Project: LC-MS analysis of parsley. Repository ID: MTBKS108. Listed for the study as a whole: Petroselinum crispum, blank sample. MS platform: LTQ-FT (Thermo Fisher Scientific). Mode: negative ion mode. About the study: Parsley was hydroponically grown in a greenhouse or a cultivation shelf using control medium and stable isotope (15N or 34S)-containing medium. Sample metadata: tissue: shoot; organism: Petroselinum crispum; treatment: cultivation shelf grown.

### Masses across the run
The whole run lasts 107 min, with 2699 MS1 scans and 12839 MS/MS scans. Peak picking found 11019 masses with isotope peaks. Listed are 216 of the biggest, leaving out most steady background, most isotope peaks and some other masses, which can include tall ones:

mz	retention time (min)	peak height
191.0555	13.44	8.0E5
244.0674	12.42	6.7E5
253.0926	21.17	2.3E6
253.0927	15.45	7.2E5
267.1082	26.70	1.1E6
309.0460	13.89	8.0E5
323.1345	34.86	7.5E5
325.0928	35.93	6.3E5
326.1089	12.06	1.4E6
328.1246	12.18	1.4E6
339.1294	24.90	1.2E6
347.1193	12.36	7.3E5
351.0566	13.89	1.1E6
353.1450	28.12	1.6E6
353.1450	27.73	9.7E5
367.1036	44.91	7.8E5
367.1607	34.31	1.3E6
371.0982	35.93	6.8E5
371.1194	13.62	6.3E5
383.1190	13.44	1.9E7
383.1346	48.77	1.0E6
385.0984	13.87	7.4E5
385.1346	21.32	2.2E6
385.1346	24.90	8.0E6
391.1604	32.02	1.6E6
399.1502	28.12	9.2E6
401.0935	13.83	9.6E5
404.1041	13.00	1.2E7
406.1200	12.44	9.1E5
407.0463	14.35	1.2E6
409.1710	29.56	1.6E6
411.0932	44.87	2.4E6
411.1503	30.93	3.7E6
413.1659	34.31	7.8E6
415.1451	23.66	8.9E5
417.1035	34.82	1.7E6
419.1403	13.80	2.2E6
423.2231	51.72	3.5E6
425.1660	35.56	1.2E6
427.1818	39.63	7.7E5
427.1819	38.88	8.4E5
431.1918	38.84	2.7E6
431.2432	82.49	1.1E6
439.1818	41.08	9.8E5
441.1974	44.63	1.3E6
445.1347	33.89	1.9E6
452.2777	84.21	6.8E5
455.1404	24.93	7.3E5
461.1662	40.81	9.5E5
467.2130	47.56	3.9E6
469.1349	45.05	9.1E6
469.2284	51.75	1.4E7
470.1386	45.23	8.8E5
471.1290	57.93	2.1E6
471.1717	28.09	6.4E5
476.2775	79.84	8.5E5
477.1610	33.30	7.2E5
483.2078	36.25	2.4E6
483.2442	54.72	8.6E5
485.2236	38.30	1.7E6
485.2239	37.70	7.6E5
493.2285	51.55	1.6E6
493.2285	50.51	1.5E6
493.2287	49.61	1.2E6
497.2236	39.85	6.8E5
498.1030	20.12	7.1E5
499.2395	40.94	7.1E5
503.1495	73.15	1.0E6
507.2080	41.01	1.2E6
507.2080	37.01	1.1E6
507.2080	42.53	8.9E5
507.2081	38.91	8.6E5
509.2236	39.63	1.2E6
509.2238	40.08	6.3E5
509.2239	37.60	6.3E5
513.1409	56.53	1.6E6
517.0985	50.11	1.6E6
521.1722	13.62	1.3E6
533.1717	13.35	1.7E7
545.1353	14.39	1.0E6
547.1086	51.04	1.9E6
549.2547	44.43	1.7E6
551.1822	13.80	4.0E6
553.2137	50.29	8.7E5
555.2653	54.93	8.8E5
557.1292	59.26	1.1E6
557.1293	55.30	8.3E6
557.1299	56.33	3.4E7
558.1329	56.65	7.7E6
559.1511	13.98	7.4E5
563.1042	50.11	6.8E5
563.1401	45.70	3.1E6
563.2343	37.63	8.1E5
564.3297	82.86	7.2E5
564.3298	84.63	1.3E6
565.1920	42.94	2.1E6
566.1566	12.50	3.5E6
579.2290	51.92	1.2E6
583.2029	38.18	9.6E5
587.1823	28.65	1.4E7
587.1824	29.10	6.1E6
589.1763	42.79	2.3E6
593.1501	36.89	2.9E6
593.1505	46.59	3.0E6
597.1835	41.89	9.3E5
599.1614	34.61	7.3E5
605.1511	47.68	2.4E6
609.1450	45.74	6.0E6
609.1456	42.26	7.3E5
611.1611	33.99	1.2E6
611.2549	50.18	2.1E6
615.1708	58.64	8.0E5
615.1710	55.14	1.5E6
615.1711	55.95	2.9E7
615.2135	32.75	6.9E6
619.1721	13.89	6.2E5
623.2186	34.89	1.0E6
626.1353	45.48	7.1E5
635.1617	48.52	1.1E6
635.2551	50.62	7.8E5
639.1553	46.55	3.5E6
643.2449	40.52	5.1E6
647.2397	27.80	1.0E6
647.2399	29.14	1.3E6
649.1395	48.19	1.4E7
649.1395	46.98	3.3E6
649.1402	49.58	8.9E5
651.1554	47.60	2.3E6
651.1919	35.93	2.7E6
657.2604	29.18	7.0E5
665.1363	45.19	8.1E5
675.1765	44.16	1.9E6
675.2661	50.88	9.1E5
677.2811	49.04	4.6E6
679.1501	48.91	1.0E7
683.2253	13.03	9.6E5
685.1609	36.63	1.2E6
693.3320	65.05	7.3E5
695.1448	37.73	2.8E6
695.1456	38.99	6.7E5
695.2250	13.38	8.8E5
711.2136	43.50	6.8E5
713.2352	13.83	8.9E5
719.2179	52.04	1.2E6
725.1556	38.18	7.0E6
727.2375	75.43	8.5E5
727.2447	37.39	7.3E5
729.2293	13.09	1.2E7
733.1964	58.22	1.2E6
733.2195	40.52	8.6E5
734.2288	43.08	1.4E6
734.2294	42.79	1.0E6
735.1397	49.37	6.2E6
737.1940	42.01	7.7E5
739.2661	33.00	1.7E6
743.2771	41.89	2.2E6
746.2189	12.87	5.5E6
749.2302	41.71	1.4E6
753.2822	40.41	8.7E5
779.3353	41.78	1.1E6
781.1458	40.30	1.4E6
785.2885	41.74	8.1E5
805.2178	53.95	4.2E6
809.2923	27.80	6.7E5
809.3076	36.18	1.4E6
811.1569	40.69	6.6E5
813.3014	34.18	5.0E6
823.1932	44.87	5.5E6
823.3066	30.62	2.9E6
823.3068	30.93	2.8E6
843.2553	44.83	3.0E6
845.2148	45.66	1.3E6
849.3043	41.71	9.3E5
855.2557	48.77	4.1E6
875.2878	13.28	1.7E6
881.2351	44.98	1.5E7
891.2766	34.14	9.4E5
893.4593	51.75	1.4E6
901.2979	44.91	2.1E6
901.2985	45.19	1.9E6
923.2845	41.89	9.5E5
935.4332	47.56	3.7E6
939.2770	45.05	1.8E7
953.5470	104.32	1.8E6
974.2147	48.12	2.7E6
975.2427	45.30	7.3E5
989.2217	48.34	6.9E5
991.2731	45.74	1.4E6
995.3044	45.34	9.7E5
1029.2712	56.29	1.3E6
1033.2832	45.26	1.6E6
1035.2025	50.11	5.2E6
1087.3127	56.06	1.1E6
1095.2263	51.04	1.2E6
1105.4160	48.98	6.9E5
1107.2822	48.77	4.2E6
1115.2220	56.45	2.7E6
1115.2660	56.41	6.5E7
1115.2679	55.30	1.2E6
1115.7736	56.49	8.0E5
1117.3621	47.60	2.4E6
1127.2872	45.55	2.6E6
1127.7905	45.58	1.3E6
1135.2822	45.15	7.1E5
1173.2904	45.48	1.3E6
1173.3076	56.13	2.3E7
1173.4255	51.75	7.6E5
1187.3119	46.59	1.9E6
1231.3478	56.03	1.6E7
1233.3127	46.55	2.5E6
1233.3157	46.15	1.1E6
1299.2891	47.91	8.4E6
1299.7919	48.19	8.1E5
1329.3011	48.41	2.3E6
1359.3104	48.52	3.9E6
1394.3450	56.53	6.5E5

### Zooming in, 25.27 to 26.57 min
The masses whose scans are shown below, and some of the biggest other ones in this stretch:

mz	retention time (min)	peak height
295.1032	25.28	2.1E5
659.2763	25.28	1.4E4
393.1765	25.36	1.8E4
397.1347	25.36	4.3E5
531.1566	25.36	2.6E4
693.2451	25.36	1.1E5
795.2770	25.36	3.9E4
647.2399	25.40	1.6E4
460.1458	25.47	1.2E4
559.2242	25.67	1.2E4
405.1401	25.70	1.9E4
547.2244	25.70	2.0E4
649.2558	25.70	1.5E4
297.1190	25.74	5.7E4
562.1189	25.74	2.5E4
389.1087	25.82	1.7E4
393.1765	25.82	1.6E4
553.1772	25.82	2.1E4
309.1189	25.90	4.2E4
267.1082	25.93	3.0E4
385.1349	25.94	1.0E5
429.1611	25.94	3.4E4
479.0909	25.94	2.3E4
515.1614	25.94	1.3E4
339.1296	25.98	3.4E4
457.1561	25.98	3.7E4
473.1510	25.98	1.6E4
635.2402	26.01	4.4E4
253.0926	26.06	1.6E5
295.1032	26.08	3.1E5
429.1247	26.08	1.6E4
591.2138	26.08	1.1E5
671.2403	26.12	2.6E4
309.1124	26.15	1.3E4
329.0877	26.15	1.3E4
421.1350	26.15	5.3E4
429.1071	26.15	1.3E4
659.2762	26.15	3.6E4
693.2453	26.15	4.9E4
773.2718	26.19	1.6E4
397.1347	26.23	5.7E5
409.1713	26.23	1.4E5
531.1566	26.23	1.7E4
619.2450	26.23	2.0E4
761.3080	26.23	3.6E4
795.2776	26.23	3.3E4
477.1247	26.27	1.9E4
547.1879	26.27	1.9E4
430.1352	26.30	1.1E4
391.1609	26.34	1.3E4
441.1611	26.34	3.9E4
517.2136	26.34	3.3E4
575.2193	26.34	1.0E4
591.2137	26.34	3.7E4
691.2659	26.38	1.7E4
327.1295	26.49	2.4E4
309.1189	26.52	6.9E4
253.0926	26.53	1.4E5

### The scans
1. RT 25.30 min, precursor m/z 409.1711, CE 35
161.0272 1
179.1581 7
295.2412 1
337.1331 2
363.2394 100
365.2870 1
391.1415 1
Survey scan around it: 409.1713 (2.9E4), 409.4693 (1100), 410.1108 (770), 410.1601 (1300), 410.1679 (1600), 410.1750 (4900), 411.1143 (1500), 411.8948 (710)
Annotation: Best ion formula, uncertain: C17H29O11-. This scan alone may not settle the call. Some main peaks are unassigned, so the spectrum may be mixed.

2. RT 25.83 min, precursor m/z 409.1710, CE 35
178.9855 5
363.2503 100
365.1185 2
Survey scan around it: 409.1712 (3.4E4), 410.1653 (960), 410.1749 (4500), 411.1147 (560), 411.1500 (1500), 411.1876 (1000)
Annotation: The ion is C17H29O11-. This scan alone may not settle the call. Some main peaks are unassigned, so the spectrum may be mixed.

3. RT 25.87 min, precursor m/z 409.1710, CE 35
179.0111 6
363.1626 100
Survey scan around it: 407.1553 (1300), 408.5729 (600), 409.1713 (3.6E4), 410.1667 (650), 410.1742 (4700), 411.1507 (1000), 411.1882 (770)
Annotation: The ion is C17H29O11-. This scan alone may not settle the call.

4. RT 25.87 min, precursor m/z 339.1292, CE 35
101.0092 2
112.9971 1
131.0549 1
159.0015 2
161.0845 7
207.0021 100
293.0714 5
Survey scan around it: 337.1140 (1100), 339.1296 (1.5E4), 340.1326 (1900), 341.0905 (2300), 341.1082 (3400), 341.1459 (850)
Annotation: The ion is C13H23O10-. This scan alone may not settle the call. Some main peaks are unassigned, so the spectrum may be mixed.

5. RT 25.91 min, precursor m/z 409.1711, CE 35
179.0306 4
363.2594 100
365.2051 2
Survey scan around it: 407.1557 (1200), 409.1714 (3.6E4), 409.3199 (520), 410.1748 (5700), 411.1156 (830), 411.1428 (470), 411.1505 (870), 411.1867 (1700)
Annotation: The ion is C17H29O11-. This scan alone may not settle the call. Some main peaks are unassigned, so the spectrum may be mixed.

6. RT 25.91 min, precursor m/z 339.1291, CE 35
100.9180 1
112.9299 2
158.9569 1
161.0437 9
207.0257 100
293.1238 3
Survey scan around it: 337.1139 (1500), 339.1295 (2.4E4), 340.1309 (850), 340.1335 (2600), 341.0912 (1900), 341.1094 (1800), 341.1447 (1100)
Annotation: Best ion formula, uncertain: C13H23O10-. This scan alone may not settle the call. Some main peaks are unassigned, so the spectrum may be mixed.

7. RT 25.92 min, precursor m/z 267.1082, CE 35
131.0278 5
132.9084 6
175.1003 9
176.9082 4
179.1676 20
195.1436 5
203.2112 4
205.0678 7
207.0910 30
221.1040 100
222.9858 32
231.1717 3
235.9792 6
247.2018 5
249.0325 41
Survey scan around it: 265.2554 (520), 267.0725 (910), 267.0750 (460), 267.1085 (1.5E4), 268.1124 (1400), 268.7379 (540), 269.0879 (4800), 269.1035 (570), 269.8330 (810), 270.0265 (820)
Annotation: Losses from the precursor: CH2O2 to 221.1040. Best ion formula, uncertain: C10H19O8-. Some main peaks are unassigned, so the spectrum may be mixed.

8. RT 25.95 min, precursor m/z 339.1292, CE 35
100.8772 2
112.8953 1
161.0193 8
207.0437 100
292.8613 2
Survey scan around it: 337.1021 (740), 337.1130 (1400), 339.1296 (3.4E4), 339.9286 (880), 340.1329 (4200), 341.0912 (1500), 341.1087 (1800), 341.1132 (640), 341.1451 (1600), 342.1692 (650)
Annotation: Best ion formula, uncertain: C13H23O10-. This scan alone may not settle the call. Some main peaks are unassigned, so the spectrum may be mixed.

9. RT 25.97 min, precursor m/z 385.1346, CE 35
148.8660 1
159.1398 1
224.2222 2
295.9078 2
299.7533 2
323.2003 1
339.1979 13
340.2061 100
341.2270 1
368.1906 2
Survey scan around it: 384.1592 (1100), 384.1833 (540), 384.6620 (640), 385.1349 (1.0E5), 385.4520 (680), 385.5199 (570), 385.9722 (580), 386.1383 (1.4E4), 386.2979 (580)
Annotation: Best ion formula, uncertain: C14H25O12-. This ion alone may not settle the call. Some main peaks are unassigned, so the spectrum may be mixed.

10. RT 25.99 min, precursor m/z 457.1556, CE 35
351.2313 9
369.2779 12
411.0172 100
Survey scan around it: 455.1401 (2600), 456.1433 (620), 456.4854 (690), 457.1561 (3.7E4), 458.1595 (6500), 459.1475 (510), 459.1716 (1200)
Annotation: Best ion formula, uncertain: C17H29O14-. This ion alone may not settle the call. Some main peaks are unassigned, so the spectrum may be mixed.

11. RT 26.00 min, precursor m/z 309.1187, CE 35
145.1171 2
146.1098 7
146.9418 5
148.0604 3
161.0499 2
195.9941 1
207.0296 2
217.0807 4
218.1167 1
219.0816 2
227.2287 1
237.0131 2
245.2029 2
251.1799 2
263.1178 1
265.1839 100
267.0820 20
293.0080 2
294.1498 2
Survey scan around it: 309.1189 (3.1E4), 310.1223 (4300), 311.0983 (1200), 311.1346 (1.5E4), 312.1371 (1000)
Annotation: Best ion formula, uncertain: C12H21O9-. This scan alone may not settle the call. Some main peaks are unassigned, so the spectrum may be mixed.

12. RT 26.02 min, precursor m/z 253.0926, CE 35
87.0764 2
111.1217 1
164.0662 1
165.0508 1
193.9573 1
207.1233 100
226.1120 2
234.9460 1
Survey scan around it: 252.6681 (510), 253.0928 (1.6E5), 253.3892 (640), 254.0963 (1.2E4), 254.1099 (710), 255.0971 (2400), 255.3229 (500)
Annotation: Best ion formula, uncertain: C9H17O8-. Some main peaks are unassigned, so the spectrum may be mixed.

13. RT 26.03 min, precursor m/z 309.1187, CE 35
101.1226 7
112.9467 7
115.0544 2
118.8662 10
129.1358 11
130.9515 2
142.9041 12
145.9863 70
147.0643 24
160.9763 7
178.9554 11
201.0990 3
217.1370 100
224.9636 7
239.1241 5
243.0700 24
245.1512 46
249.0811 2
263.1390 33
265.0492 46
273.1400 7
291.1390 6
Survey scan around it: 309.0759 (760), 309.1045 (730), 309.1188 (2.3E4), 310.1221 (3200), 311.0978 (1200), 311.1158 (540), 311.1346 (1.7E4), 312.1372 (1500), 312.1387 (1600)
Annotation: Best ion formula, uncertain: C12H21O9-. This scan alone may not settle the call. Some main peaks are unassigned, so the spectrum may be mixed.

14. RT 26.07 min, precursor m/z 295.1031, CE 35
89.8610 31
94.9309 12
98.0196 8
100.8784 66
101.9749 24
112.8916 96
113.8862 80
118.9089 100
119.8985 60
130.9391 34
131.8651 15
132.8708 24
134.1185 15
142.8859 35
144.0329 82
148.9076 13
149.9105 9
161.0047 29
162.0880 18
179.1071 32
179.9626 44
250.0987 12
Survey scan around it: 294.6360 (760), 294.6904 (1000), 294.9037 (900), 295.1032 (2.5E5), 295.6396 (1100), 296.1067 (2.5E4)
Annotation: The ion is C11H19O9-. This scan alone may not settle the call. Some main peaks are unassigned, so the spectrum may be mixed.

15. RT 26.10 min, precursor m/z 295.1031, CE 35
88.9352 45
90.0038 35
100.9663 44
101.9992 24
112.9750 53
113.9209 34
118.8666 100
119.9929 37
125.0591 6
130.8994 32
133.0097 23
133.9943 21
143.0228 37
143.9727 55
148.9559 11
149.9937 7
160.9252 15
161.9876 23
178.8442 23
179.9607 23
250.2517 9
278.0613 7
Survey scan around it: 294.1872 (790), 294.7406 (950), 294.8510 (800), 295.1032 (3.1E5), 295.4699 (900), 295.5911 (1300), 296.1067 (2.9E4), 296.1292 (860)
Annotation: The ion is C11H19O9-. This scan alone may not settle the call. Some main peaks are unassigned, so the spectrum may be mixed.

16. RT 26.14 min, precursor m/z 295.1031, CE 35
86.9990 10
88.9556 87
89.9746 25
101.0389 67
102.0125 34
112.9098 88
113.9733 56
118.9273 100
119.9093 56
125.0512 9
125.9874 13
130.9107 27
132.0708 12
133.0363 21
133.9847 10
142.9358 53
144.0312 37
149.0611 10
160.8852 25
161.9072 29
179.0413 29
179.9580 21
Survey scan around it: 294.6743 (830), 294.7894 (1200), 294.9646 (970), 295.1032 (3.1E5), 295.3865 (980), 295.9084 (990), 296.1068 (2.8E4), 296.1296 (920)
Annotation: The ion is C11H19O9-. This scan alone may not settle the call. Some main peaks are unassigned, so the spectrum may be mixed.

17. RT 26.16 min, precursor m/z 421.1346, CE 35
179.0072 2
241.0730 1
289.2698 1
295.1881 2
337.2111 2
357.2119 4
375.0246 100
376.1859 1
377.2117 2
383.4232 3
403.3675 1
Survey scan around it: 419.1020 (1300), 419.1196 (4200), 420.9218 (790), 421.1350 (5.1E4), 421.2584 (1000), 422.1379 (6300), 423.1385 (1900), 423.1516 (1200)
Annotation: Best ion formula, uncertain: C17H25O12-. This scan alone may not settle the call. Some main peaks are unassigned, so the spectrum may be mixed.

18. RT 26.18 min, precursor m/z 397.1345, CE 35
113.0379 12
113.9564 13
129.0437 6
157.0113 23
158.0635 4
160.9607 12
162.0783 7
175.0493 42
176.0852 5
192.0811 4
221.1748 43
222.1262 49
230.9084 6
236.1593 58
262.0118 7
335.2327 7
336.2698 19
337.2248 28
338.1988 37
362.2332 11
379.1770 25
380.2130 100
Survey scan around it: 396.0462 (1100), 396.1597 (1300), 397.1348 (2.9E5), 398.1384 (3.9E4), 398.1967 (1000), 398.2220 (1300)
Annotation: The ion is C15H25O12-. This scan alone may not settle the call. Some main peaks are unassigned, so the spectrum may be mixed.

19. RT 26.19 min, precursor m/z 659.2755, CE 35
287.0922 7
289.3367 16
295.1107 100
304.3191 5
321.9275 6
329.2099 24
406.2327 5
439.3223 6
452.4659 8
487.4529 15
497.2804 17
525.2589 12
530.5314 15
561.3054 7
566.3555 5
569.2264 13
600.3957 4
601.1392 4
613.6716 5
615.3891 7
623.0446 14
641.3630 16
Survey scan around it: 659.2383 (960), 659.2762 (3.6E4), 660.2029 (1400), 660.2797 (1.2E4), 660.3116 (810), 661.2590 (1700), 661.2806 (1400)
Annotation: Candidate ion formulas, none certain: C31H49O11P2-, score 0.60. The first would be C31H50O11P2 as [M-H]-.

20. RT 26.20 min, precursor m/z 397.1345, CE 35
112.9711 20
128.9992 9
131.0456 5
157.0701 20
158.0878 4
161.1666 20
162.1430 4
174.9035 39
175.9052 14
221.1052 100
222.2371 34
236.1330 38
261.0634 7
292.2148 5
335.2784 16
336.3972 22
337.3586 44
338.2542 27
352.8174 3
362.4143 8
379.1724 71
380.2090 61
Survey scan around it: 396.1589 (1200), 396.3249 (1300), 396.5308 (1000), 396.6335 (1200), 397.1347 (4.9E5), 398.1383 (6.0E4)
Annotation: The ion is C15H25O12-. This scan alone may not settle the call. Some main peaks are unassigned, so the spectrum may be mixed.

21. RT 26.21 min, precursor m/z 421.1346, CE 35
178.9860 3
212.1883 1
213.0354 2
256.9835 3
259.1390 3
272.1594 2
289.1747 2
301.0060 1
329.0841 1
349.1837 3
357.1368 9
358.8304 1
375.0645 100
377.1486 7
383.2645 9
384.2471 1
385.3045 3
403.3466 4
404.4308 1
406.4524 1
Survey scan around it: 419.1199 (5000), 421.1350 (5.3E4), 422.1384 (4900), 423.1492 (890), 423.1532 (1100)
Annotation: Best ion formula, uncertain: C17H25O12-. This scan alone may not settle the call. Some main peaks are unassigned, so the spectrum may be mixed.

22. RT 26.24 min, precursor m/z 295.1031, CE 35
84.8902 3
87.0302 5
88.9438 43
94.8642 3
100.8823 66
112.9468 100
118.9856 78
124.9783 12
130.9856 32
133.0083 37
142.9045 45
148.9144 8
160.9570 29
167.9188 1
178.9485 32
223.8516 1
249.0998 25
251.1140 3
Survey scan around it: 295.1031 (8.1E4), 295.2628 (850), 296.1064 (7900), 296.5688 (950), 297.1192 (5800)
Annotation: The ion is C11H19O9-. This scan alone may not settle the call. Some main peaks are unassigned, so the spectrum may be mixed.

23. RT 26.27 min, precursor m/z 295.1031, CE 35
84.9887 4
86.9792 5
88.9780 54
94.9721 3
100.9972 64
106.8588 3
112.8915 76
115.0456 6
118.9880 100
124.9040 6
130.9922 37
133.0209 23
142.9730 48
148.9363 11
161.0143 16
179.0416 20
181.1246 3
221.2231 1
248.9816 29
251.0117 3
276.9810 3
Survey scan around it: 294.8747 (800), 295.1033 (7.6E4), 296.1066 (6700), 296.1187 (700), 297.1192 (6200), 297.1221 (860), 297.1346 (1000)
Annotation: The ion is C11H19O9-. This scan alone may not settle the call. Some main peaks are unassigned, so the spectrum may be mixed.

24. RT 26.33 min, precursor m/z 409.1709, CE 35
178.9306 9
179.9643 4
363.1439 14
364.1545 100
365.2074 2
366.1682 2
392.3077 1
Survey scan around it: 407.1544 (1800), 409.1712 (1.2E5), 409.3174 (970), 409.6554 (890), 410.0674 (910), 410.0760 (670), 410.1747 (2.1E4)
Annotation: The ion is C17H29O11-. This scan alone may not settle the call. Some main peaks are unassigned, so the spectrum may be mixed.

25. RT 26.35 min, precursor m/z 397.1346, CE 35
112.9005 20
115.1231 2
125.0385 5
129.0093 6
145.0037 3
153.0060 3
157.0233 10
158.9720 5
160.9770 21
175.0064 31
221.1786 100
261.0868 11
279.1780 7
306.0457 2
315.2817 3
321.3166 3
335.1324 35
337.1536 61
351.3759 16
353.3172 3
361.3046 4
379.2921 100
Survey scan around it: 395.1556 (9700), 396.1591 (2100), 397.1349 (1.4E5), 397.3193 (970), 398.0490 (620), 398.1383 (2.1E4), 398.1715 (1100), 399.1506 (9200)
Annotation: Best ion formula, uncertain: C15H25O12-. This scan alone may not settle the call. Some main peaks are unassigned, so the spectrum may be mixed.

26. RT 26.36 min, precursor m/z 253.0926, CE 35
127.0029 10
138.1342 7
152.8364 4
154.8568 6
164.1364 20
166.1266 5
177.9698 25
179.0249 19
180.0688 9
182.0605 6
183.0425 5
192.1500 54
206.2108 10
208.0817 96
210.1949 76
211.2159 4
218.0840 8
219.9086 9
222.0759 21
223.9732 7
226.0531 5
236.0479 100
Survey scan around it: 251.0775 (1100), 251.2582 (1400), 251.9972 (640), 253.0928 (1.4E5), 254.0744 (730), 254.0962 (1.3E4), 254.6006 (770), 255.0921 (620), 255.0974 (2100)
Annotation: Best ion formula, uncertain: C9H17O8-. This scan alone may not settle the call. Some main peaks are unassigned, so the spectrum may be mixed.

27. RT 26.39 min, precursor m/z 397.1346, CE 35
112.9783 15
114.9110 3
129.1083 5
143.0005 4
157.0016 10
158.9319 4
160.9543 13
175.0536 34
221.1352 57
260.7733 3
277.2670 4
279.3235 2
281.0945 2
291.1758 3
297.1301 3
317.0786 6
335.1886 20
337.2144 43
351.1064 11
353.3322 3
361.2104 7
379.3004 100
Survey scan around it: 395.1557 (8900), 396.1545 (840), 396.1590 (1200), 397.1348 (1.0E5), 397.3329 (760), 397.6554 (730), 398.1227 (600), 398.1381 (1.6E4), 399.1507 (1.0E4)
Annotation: The ion is C15H25O12-. This scan alone may not settle the call. Some main peaks are unassigned, so the spectrum may be mixed.

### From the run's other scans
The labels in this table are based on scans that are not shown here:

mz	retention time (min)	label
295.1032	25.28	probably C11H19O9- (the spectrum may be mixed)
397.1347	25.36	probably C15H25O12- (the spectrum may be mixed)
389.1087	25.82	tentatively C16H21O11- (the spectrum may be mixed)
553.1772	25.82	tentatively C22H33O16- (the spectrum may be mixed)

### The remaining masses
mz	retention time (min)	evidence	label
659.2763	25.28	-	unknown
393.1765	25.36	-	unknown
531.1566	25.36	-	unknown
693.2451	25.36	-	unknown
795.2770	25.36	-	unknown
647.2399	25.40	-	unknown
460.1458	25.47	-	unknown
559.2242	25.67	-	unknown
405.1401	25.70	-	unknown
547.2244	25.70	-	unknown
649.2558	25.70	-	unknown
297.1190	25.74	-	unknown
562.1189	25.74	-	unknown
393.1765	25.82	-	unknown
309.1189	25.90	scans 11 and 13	tentatively C12H21O9- (the spectrum may be mixed)
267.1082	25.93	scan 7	tentatively C10H19O8- (the spectrum may be mixed)
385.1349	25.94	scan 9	tentatively C14H25O12- (the spectrum may be mixed)
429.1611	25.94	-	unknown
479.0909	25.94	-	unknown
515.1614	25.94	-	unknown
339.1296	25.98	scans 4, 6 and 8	probably C13H23O10- (the spectrum may be mixed)
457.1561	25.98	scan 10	tentatively C17H29O14- (the spectrum may be mixed)
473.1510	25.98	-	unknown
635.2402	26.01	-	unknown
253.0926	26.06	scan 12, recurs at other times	tentatively C9H17O8- (the spectrum may be mixed) (perhaps background, or a peak's tail)
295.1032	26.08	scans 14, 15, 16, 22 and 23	probably C11H19O9- (the spectrum may be mixed)
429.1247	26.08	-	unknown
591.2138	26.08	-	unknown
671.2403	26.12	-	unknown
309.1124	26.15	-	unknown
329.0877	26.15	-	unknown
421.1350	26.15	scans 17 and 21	tentatively C17H25O12- (the spectrum may be mixed)
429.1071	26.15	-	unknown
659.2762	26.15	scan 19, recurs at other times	unknown (perhaps background, or a peak's tail)
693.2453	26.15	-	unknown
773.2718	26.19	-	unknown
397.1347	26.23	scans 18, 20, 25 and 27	probably C15H25O12- (the spectrum may be mixed)
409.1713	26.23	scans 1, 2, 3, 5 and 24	tentatively C17H29O11- (the spectrum may be mixed)
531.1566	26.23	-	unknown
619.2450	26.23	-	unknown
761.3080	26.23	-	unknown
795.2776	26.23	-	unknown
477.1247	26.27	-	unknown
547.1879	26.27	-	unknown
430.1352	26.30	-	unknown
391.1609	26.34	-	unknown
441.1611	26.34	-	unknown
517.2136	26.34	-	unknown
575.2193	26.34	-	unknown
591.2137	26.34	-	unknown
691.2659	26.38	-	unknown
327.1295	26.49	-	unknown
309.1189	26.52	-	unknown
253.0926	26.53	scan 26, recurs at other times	tentatively C9H17O8- (the spectrum may be mixed) (perhaps background, or a peak's tail)